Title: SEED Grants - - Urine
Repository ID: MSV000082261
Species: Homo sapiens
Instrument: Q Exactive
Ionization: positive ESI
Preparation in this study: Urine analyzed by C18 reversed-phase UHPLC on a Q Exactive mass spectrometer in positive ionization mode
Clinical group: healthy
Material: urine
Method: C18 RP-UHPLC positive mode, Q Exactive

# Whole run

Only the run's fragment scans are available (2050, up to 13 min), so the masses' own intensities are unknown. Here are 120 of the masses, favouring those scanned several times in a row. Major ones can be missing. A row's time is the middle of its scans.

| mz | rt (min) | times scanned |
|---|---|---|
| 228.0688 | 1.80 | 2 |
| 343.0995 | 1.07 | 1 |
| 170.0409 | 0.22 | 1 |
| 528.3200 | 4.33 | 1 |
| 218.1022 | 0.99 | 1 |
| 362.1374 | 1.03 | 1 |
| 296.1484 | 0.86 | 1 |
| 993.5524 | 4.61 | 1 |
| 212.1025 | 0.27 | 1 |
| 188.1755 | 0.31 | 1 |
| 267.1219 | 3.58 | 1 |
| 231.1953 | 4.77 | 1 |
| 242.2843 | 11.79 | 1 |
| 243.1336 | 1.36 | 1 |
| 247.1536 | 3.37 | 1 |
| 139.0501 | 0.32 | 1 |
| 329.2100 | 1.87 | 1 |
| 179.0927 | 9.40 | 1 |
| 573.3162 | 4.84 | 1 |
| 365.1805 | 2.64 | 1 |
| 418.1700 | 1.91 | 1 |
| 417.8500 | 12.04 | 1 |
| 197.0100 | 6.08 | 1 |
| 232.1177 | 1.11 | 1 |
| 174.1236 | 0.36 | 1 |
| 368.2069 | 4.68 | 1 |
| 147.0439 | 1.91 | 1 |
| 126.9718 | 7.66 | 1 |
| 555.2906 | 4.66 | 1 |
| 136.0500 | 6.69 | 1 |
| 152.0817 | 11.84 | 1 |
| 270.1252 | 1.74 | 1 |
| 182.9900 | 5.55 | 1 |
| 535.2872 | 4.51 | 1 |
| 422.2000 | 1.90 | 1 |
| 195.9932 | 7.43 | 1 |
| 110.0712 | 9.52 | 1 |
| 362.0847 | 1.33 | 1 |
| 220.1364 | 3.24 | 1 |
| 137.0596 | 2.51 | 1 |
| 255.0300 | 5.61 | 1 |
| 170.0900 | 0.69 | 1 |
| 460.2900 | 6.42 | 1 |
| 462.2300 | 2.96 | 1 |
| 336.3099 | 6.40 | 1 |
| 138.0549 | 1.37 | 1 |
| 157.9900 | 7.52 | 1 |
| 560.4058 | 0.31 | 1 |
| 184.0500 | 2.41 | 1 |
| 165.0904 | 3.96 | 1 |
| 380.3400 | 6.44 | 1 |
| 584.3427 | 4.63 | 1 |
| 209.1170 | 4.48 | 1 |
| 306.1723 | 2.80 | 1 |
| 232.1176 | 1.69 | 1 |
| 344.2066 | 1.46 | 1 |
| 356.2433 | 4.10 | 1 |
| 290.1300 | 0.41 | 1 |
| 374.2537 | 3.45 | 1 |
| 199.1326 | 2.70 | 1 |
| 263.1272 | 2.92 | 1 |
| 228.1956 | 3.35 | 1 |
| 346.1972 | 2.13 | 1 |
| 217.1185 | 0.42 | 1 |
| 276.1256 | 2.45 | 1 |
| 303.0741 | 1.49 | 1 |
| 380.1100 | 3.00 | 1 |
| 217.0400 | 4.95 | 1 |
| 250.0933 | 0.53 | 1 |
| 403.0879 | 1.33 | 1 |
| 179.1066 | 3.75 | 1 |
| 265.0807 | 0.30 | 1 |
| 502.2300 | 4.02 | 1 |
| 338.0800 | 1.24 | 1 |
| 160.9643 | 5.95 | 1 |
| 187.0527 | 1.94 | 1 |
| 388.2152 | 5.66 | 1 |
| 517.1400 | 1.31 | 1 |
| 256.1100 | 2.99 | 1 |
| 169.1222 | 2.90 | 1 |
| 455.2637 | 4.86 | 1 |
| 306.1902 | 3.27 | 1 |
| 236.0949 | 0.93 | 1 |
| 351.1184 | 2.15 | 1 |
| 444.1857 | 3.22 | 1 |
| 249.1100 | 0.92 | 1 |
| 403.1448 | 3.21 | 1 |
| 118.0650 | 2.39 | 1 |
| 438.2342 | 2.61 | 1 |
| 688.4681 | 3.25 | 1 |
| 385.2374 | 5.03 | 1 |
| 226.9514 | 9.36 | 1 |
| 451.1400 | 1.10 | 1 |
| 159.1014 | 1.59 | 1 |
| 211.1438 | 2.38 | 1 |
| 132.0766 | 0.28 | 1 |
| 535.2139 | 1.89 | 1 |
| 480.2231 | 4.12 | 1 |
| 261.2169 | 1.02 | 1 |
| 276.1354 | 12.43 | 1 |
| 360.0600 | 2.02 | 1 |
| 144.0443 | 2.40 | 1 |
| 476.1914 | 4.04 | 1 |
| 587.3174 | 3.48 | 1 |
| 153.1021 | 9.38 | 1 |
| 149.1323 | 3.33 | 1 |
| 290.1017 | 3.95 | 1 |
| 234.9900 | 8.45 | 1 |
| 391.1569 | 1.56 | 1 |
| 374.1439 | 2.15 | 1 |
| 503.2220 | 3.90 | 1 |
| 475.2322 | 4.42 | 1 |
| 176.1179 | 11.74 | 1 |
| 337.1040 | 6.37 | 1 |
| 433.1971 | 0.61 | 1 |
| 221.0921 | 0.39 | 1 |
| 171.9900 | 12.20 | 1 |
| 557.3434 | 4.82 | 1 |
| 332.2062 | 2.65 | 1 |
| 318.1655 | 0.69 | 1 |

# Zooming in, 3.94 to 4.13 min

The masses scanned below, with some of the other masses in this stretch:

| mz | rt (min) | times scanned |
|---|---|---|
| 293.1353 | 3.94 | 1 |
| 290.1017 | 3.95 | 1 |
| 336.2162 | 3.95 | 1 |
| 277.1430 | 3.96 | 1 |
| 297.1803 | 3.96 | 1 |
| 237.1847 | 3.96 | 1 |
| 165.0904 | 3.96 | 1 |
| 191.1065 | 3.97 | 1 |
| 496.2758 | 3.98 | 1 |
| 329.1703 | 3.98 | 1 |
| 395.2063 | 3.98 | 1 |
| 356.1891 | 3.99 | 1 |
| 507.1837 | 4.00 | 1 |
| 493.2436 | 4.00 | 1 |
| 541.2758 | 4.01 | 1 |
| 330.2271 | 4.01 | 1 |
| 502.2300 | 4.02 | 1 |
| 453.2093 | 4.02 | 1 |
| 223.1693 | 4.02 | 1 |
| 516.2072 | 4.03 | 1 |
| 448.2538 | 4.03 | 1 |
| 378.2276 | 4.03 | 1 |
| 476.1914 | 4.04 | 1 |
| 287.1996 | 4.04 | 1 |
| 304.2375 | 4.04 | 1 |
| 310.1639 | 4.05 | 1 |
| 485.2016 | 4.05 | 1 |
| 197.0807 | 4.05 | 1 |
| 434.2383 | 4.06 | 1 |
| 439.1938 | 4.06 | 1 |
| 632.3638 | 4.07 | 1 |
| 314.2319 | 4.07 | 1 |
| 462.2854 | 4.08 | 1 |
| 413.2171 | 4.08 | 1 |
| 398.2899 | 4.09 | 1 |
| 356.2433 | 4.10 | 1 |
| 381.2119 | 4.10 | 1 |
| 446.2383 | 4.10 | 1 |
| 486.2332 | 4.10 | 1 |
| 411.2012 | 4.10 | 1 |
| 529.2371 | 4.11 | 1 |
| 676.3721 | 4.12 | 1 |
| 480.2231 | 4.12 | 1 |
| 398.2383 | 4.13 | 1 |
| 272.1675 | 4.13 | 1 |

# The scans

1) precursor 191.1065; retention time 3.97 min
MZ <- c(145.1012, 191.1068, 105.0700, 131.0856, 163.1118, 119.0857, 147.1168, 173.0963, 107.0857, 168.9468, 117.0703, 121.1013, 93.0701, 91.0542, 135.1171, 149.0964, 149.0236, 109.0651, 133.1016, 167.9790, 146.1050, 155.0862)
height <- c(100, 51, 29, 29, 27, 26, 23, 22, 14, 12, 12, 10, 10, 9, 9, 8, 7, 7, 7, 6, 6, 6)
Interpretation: [M+H]+ of C12H14O2, probably CCC=Cc1oc(O)c2c1CCC=C2.
Ranked candidates for C12H14O2 [M+H]+: CCC=Cc1oc(O)c2c1CCC=C2: 0.71 | none of these: 0.29
Annotated peaks: 191.1068 = C12H15O2+ precursor | 173.0963 = C12H13O+ loss of H2O | 163.1118 = C11H15O+ loss of CO | 155.0862 = C12H11+ loss of 2 H2O | 149.0964 = C10H13O+ loss of C2H2O | 147.1168 = C11H15+ loss of CO2 | 145.1012 = C11H13+ loss of CH2O2 | 135.1171 = C10H15+ loss of C2O2 | 133.1016 = C10H13+ loss of C2H2O2 | 131.0856 = C10H11+ loss of C2H4O2 | 121.1013 = C9H13+ loss of C3H2O2 | 119.0857 = C9H11+ loss of C3H4O2 | 117.0703 = C9H9+ loss of C3H6O2 | 109.0651 = C7H9O+ loss of C5H6O | 107.0857 = C8H11+ loss of C4H4O2 | 105.0700 = C8H9+ loss of C4H6O2 | 93.0701 = C7H9+ loss of C5H6O2 | 91.0542 = C7H7+ loss of C5H8O2

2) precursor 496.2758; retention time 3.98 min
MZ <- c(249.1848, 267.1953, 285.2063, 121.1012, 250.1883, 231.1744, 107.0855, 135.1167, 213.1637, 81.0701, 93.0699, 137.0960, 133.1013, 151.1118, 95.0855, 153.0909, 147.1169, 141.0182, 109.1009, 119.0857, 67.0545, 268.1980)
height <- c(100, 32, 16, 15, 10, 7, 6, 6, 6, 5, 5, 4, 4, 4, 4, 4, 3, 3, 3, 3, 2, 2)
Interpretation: Low-mass fragments fit 135.1167 C10H15+, 121.1012 C9H13+, 107.0855 C8H11+. Ranked ion formulas (unconfirmed): C22H42NO11+ 0.45. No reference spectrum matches.

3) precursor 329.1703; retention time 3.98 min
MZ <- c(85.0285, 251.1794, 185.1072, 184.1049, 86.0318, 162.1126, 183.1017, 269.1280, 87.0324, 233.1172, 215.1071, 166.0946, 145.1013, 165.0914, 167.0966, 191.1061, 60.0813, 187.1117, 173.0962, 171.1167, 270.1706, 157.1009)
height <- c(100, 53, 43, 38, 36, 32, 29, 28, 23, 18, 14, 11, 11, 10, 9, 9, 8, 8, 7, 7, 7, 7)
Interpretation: Low-mass fragments fit 171.1167 C13H15+, 165.0914 C10H13O2+, 162.1126 C7H16NO3+, 157.1009 C12H13+, 145.1013 C11H13+, 85.0285 C4H5O2+, 60.0813 C3H10N+. Possible markers: 85.0285 (the acylcarnitine marker). No confident formula. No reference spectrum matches.

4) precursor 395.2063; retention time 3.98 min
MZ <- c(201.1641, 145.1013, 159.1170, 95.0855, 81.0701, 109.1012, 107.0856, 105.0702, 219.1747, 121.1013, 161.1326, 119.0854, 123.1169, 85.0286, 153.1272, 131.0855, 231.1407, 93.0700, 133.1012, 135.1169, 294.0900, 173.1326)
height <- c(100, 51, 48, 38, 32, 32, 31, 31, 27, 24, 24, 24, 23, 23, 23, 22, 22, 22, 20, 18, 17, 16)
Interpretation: Best ion formula, uncertain: C21H31O7+.
Annotated peaks: 219.1747 = C15H23O+ loss of C6H8O6 | 201.1641 = C15H21+ loss of C6H10O7 | 173.1326 = C13H17+ | 161.1326 = C12H17+ | 159.1170 = C12H15+ | 153.1272 = C10H17O+ | 145.1013 = C11H13+ | 135.1169 = C10H15+ | 133.1012 = C10H13+ | 131.0855 = C10H11+ | 123.1169 = C9H15+ | 121.1013 = C9H13+ | 119.0854 = C9H11+ | 109.1012 = C8H13+ | 107.0856 = C8H11+ | 105.0702 = C8H9+ | 95.0855 = C7H11+ | 93.0700 = C7H9+ | 85.0286 = C4H5O2+ | 81.0701 = C6H9+

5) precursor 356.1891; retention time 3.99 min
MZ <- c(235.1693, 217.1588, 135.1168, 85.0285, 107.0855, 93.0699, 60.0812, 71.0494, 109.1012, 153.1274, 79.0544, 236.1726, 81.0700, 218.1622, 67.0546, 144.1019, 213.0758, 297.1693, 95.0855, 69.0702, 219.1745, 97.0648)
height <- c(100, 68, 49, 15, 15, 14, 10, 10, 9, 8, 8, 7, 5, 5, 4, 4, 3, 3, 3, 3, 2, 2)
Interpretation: Best ion formula, uncertain: C18H30NO4S+.
Annotated peaks: 235.1693 = C15H23O2+ loss of C3H7NO2S | 217.1588 = C15H21O+ loss of C3H9NO3S | 153.1274 = C10H17O+ | 135.1168 = C10H15+ | 109.1012 = C8H13+ | 107.0855 = C8H11+ | 93.0699 = C7H9+ | 85.0285 = C4H5O2+ | 81.0700 = C6H9+ | 79.0544 = C6H7+ | 71.0494 = C4H7O+ | 67.0546 = C5H7+ | 60.0812 = C3H10N+

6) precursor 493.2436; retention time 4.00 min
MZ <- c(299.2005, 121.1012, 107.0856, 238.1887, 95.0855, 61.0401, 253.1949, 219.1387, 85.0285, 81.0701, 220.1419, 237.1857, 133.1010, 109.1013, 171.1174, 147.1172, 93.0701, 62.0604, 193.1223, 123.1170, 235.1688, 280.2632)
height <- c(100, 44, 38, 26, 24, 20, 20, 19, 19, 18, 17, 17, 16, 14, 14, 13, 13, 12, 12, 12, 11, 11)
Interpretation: C26H37O9+; most likely C26H36O9 as [M+H]+. No structure assigned.
Annotated peaks: 299.2005 = C20H27O2+ loss of C6H10O7 | 253.1949 = C19H25+ | 237.1857 = C15H25O2+ | 235.1688 = C15H23O2+ | 219.1387 = C14H19O2+ | 193.1223 = C12H17O2+ | 171.1174 = C13H15+ | 147.1172 = C11H15+ | 133.1010 = C10H13+ | 123.1170 = C9H15+ | 121.1012 = C9H13+ | 109.1013 = C8H13+ | 107.0856 = C8H11+ | 95.0855 = C7H11+ | 93.0701 = C7H9+ | 85.0285 = C4H5O2+ | 81.0701 = C6H9+

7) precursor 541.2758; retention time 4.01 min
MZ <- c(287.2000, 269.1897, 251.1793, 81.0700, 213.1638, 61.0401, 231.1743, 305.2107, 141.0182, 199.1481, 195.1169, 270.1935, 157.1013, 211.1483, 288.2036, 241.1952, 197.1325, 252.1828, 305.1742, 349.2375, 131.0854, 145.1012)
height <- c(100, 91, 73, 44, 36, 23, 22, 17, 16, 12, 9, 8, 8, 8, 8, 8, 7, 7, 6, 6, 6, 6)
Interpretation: Low-mass fragments fit 157.1013 C12H13+, 145.1012 C11H13+, 131.0854 C10H11+, 81.0700 C6H9+. Ranked ion formulas (unconfirmed): C26H41N2O10+ 0.17. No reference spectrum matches.

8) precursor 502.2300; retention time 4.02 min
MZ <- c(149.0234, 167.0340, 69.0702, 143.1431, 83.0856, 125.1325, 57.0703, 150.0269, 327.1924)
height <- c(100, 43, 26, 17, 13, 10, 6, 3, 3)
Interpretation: Low-mass fragments fit 143.1431 C9H19O+, 125.1325 C9H17+, 83.0856 C6H11+, 69.0702 C5H9+, 57.0703 C4H9+. No confident formula. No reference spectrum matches.

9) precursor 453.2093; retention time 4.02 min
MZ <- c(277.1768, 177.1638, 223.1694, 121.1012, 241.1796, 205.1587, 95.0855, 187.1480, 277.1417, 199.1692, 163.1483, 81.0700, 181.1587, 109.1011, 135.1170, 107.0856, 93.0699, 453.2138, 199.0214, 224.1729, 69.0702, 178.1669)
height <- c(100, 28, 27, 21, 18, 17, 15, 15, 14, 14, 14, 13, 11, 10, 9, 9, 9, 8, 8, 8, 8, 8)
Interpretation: C21H34NaO9+; most likely C21H34O9 as [M+Na]+. No structure assigned.
Annotated peaks: 453.2138 = C21H34NaO9+ precursor | 277.1768 = C15H26NaO3+ loss of C6H8O6 | 277.1417 = C14H22NaO4+ loss of C7H12O5 | 241.1796 = C14H25O3+ | 223.1694 = C14H23O2+ | 205.1587 = C14H21O+ | 199.1692 = C12H23O2+ | 199.0214 = C6H8NaO6+ | 187.1480 = C14H19+ | 181.1587 = C12H21O+ | 177.1638 = C13H21+ | 163.1483 = C12H19+ | 135.1170 = C10H15+ | 121.1012 = C9H13+ | 109.1011 = C8H13+ | 107.0856 = C8H11+ | 95.0855 = C7H11+ | 93.0699 = C7H9+ | 81.0700 = C6H9+ | 69.0702 = C5H9+

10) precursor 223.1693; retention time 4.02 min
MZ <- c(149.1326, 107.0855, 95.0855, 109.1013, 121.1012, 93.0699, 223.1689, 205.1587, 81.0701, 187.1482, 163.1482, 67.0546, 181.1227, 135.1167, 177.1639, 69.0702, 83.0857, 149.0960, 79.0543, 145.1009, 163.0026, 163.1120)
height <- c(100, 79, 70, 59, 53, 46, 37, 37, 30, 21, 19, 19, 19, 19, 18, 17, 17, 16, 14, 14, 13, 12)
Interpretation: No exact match. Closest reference: Walleminone, C=C1CC(O)C(O)C(C)C(=O)CC2C1CC2(C)C ([M+H-H2O]+ 235.1693), shifted by -12.0000 (-C). That gives C14H23O2+. The formula is firmer than the structure.
Annotated peaks: 223.1689 = C14H23O2+ precursor | 205.1587 = C14H21O+ loss of H2O | 187.1482 = C14H19+ loss of 2 H2O | 177.1639 = C13H21+ loss of CH2O2 | 163.1482 = C12H19+ loss of C2H4O2 | 163.1120 = C11H15O+ loss of C3H8O | 149.1326 = C11H17+ loss of C3H6O2 | 149.0960 = C10H13O+ loss of C4H10O | 145.1009 = C11H13+ | 135.1167 = C10H15+ loss of C4H8O2 | 121.1012 = C9H13+ loss of C5H10O2 | 109.1013 = C8H13+ loss of C6H10O2 | 107.0855 = C8H11+ loss of C6H12O2 | 95.0855 = C7H11+ loss of C7H12O2 | 93.0699 = C7H9+ loss of C7H14O2 | 83.0857 = C6H11+ loss of C8H12O2 | 81.0701 = C6H9+ loss of C8H14O2 | 79.0543 = C6H7+ loss of C8H16O2 | 69.0702 = C5H9+ loss of C9H14O2 | 67.0546 = C5H7+ loss of C9H16O2

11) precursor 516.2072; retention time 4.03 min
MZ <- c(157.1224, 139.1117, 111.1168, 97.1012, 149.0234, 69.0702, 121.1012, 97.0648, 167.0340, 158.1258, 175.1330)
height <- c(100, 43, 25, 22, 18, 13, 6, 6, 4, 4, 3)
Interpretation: Best ion formula, uncertain: C23H34NO12+.
Annotated peaks: 157.1224 = C9H17O2+ | 149.0234 = C8H5O3+ | 139.1117 = C9H15O+ | 121.1012 = C9H13+ | 111.1168 = C8H15+ | 97.1012 = C7H13+ | 97.0648 = C6H9O+ | 69.0702 = C5H9+

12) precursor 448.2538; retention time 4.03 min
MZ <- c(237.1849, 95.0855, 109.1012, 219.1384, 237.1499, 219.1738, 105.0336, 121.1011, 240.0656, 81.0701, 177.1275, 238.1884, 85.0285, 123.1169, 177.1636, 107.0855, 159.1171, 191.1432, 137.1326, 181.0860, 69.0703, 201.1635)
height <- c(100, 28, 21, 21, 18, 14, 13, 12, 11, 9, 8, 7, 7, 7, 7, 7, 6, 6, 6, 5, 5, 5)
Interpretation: Elutes with scan 9, and together they fit one molecule, C21H34O9, as [M+Na]+ there and [M+NH4]+ here. So this ion is probably C21H38NO9+.
Annotated peaks: 240.0656 = C14H10NO3+ | 237.1849 = C15H25O2+ | 219.1738 = C15H23O+ | 219.1384 = C14H19O2+ | 201.1635 = C15H21+ | 191.1432 = C13H19O+ | 181.0860 = C10H13O3+ | 177.1636 = C13H21+ | 177.1275 = C12H17O+ | 159.1171 = C12H15+ | 137.1326 = C10H17+ | 123.1169 = C9H15+ | 121.1011 = C9H13+ | 109.1012 = C8H13+ | 107.0855 = C8H11+ | 105.0336 = C7H5O+ | 95.0855 = C7H11+ | 85.0285 = C4H5O2+ | 81.0701 = C6H9+ | 69.0703 = C5H9+

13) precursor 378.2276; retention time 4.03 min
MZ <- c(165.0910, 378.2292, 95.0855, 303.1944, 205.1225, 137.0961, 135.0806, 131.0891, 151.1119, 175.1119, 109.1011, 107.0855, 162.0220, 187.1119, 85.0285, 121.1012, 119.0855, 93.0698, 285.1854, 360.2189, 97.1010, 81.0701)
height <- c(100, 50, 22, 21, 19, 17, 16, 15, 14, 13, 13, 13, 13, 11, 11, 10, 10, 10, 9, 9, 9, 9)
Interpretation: Ion formula C21H32NO5+; adduct and structure open. Class: Carboxylic acids and derivatives.
Annotated peaks: 378.2292 = C21H32NO5+ precursor | 303.1944 = C19H27O3+ loss of C2H5NO2 | 285.1854 = C19H25O2+ loss of C2H7NO3 | 205.1225 = C13H17O2+ loss of C8H15NO3 | 187.1119 = C13H15O+ loss of C8H17NO4 | 175.1119 = C12H15O+ | 165.0910 = C10H13O2+ | 151.1119 = C10H15O+ | 137.0961 = C9H13O+ | 135.0806 = C9H11O+ | 121.1012 = C9H13+ | 119.0855 = C9H11+ | 109.1011 = C8H13+ | 107.0855 = C8H11+ | 97.1010 = C7H13+ | 95.0855 = C7H11+ | 93.0698 = C7H9+ | 85.0285 = C4H5O2+ | 81.0701 = C6H9+

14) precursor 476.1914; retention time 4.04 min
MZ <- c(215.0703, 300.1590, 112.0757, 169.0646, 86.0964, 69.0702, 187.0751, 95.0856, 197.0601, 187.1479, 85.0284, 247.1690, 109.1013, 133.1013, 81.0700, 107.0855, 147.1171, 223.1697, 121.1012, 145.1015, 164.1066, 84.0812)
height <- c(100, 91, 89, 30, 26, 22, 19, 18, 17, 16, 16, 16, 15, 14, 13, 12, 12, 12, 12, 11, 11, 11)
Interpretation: C24H30NO9+; most likely C24H29NO9 as [M+H]+. No structure assigned.
Annotated peaks: 300.1590 = C18H22NO3+ loss of C6H8O6 | 247.1690 = C16H23O2+ | 223.1697 = C14H23O2+ | 215.0703 = C13H11O3+ | 197.0601 = C13H9O2+ | 187.1479 = C14H19+ | 187.0751 = C12H11O2+ | 169.0646 = C12H9O+ | 164.1066 = C10H14NO+ | 147.1171 = C11H15+ | 145.1015 = C11H13+ | 133.1013 = C10H13+ | 121.1012 = C9H13+ | 112.0757 = C6H10NO+ | 109.1013 = C8H13+ | 107.0855 = C8H11+ | 95.0856 = C7H11+ | 86.0964 = C5H12N+ | 85.0284 = C4H5O2+ | 84.0812 = C5H10N+ | 81.0700 = C6H9+ | 69.0702 = C5H9+

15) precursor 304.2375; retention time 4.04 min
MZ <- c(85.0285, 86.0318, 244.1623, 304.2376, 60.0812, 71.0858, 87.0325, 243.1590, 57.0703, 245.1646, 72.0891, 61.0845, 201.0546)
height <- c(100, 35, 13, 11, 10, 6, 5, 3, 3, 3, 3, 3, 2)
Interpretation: Low-mass fragments fit 85.0285 C4H5O2+, 71.0858 C5H11+, 60.0812 C3H10N+. Possible markers: 85.0285 (the acylcarnitine marker). No confident formula. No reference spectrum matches.

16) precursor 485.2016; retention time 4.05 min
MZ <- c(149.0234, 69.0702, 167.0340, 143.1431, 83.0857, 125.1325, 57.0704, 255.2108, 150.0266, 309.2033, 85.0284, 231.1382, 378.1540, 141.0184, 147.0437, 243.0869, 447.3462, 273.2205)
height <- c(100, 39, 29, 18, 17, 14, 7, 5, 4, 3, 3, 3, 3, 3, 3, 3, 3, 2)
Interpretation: Best ion formula, uncertain: C23H33O11+.
Annotated peaks: 255.2108 = C19H27+ | 167.0340 = C8H7O4+ | 149.0234 = C8H5O3+ | 143.1431 = C9H19O+ | 125.1325 = C9H17+ | 83.0857 = C6H11+ | 69.0702 = C5H9+ | 57.0704 = C4H9+

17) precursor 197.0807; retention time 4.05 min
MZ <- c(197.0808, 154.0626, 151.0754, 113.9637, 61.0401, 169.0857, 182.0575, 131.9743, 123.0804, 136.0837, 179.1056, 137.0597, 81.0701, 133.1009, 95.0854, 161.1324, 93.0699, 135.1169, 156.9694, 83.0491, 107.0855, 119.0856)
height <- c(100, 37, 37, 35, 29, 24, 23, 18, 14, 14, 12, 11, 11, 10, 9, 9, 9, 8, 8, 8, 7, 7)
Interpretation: Precursor loses CO to 169.0857, CH2O2 to 151.0754, C2H4O2 to 137.0597, C2H2O3 to 123.0804. Low-mass fragments fit 123.0804 C8H11O+, 119.0856 C9H11+, 107.0855 C8H11+, 95.0854 C7H11+, 93.0699 C7H9+, 83.0491 C5H7O+, 81.0701 C6H9+. No confident formula. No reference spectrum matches.

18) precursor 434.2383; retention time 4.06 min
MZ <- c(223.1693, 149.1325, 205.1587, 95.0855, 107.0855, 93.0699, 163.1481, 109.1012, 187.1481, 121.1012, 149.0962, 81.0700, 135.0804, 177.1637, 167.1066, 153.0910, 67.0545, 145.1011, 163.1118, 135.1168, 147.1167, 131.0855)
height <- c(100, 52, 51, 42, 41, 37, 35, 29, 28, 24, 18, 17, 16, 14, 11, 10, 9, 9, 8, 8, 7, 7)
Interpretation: C20H36NO9+; most likely C20H32O9 as [M+NH4]+. No structure assigned.
Annotated peaks: 223.1693 = C14H23O2+ | 205.1587 = C14H21O+ | 187.1481 = C14H19+ | 177.1637 = C13H21+ | 167.1066 = C10H15O2+ | 163.1481 = C12H19+ | 163.1118 = C11H15O+ | 153.0910 = C9H13O2+ | 149.1325 = C11H17+ | 149.0962 = C10H13O+ | 147.1167 = C11H15+ | 145.1011 = C11H13+ | 135.1168 = C10H15+ | 135.0804 = C9H11O+ | 131.0855 = C10H11+ | 121.1012 = C9H13+ | 109.1012 = C8H13+ | 107.0855 = C8H11+ | 95.0855 = C7H11+ | 93.0699 = C7H9+ | 81.0700 = C6H9+ | 67.0545 = C5H7+

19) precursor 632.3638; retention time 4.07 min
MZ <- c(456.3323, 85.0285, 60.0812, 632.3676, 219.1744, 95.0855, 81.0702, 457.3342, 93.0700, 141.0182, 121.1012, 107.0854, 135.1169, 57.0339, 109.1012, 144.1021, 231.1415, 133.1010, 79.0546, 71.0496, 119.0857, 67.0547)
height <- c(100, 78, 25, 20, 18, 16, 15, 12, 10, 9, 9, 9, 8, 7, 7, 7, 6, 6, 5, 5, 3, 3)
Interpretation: Precursor loses C6H8O6 to 456.3323. Ranked ion formulas (unconfirmed): C31H54NO12+ 0.63; C35H54NO7S+ 0.08. Under C31H54NO12+: fragment formulas: 456.3323 C25H46NO6+, 219.1744 C15H23O+, 141.0182 C6H5O4+, 135.1169 C10H15+, 133.1010 C10H13+, 121.1012 C9H13+, 109.1012 C8H13+, 107.0854 C8H11+, 95.0855 C7H11+, 93.0700 C7H9+, 85.0285 C4H5O2+, 81.0702 C6H9+, 79.0546 C6H7+, 71.0496 C4H7O+, 57.0339 C3H5O+. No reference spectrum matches.

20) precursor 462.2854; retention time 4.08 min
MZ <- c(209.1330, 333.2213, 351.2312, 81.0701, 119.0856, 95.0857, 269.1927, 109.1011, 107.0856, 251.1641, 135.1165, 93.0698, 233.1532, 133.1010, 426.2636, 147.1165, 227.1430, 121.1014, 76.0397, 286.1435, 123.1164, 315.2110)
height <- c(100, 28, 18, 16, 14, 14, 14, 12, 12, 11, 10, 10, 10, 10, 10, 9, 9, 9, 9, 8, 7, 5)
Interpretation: Ion formula C26H40NO6+; adduct and structure open. Class: Steroids and steroid derivatives.
Annotated peaks: 426.2636 = C26H36NO4+ loss of 2 H2O | 351.2312 = C24H31O2+ | 333.2213 = C24H29O+ | 315.2110 = C24H27+ | 286.1435 = C17H20NO3+ loss of C9H20O3 | 251.1641 = C15H23O3+ | 233.1532 = C15H21O2+ | 227.1430 = C16H19O+ | 209.1330 = C16H17+ | 147.1165 = C11H15+ | 135.1165 = C10H15+ | 133.1010 = C10H13+ | 123.1164 = C9H15+ | 121.1014 = C9H13+ | 119.0856 = C9H11+ | 109.1011 = C8H13+ | 107.0856 = C8H11+ | 95.0857 = C7H11+ | 93.0698 = C7H9+ | 81.0701 = C6H9+ | 76.0397 = C2H6NO2+

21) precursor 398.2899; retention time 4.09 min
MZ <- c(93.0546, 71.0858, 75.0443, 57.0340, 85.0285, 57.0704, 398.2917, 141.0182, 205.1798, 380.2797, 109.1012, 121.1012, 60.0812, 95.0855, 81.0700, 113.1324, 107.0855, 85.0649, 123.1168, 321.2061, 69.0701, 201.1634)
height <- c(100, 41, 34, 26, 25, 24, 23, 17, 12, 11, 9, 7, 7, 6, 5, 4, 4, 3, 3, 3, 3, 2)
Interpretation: C22H40NO5+; most likely C22H39NO5 as [M+H]+. No structure assigned.
Annotated peaks: 398.2917 = C22H40NO5+ precursor | 380.2797 = C22H38NO4+ loss of H2O | 205.1798 = C11H25O3+ loss of C11H15NO2 | 141.0182 = C6H5O4+ | 121.1012 = C9H13+ | 113.1324 = C8H17+ | 109.1012 = C8H13+ | 107.0855 = C8H11+ | 95.0855 = C7H11+ | 93.0546 = C3H9O3+ | 85.0285 = C4H5O2+ | 81.0700 = C6H9+ | 75.0443 = C3H7O2+ | 71.0858 = C5H11+ | 60.0812 = C3H10N+ | 57.0704 = C4H9+ | 57.0340 = C3H5O+

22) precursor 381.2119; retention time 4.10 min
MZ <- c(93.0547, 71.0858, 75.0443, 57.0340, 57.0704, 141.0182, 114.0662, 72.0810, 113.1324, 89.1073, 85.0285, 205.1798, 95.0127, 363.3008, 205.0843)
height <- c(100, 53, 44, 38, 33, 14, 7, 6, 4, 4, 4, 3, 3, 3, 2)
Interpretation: C17H33O9+; most likely C17H32O9 as [M+H]+. No structure assigned.
Annotated peaks: 141.0182 = C6H5O4+ | 93.0547 = C3H9O3+ | 75.0443 = C3H7O2+ | 71.0858 = C5H11+ | 57.0704 = C4H9+ | 57.0340 = C3H5O+

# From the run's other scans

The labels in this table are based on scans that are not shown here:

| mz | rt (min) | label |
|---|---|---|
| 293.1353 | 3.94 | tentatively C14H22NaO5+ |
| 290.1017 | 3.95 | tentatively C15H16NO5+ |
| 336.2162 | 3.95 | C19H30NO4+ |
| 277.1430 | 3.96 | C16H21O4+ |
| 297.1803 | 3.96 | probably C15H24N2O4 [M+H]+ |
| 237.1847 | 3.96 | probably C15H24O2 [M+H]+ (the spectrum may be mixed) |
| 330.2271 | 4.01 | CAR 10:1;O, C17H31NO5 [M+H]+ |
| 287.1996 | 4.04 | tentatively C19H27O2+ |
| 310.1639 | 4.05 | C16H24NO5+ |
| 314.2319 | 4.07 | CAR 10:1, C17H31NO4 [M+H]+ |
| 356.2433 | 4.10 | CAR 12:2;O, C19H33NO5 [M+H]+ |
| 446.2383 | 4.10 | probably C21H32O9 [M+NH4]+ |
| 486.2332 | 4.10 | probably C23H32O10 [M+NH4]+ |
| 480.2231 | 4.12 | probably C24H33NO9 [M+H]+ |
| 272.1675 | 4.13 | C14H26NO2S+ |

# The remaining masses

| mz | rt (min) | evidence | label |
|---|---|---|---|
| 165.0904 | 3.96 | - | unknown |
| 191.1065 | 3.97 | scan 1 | likely CCC=Cc1oc(O)c2c1CCC=C2, C12H14O2 [M+H]+ |
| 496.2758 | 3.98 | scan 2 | unknown |
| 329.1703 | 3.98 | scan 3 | unknown |
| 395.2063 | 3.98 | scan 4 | tentatively C21H31O7+ |
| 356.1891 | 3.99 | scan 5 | tentatively C18H30NO4S+ |
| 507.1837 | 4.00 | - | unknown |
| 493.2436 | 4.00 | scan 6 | probably C26H36O9 [M+H]+ |
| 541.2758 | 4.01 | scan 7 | unknown |
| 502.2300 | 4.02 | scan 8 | unknown |
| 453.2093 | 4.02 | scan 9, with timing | probably [M+Na]+ of the molecule that gives 448.2538 (C21H34O9) |
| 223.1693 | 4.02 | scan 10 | C14H23O2+ |
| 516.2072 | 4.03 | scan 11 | tentatively C23H34NO12+ |
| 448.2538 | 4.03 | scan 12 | probably C21H34O9 [M+NH4]+ |
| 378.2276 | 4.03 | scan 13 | C21H32NO5+ |
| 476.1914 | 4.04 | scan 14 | probably C24H29NO9 [M+H]+ |
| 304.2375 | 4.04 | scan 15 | unknown |
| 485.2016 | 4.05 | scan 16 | tentatively C23H33O11+ |
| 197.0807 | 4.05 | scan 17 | unknown |
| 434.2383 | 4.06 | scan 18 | probably C20H32O9 [M+NH4]+ |
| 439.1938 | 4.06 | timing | probably [M+Na]+ of the molecule that gives 434.2383 (C20H32O9) |
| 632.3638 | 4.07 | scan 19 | unknown |
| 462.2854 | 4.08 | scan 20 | C26H40NO6+ |
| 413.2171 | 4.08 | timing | probably [M+H-H2O]+ of the molecule that gives 448.2538 (C21H34O9) |
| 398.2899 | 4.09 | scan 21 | probably C22H39NO5 [M+H]+ |
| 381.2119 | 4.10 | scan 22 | probably C17H32O9 [M+H]+ |
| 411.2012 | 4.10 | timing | probably [M+H-H2O]+ of the molecule that gives 446.2383 (C21H32O9) |
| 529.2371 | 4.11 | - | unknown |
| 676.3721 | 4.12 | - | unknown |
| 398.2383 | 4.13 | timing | probably [M+NH4]+ of the molecule that gives 381.2119 (C17H32O9) |

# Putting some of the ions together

- At 4.03 min, 3 masses probably come from one molecule, C21H34O9: 448.2538 [M+NH4]+, 453.2093 [M+Na]+ and 413.2171 [M+H-H2O]+.
- At 4.06 min, 2 masses probably come from one molecule, C20H32O9: 434.2383 [M+NH4]+ and 439.1938 [M+Na]+.
- At 4.10 min, 2 masses probably come from one molecule, C17H32O9: 381.2119 [M+H]+ and 398.2383 [M+NH4]+.
- At 4.10 min, 2 masses probably come from one molecule, C21H32O9: 446.2383 [M+NH4]+ and 411.2012 [M+H-H2O]+.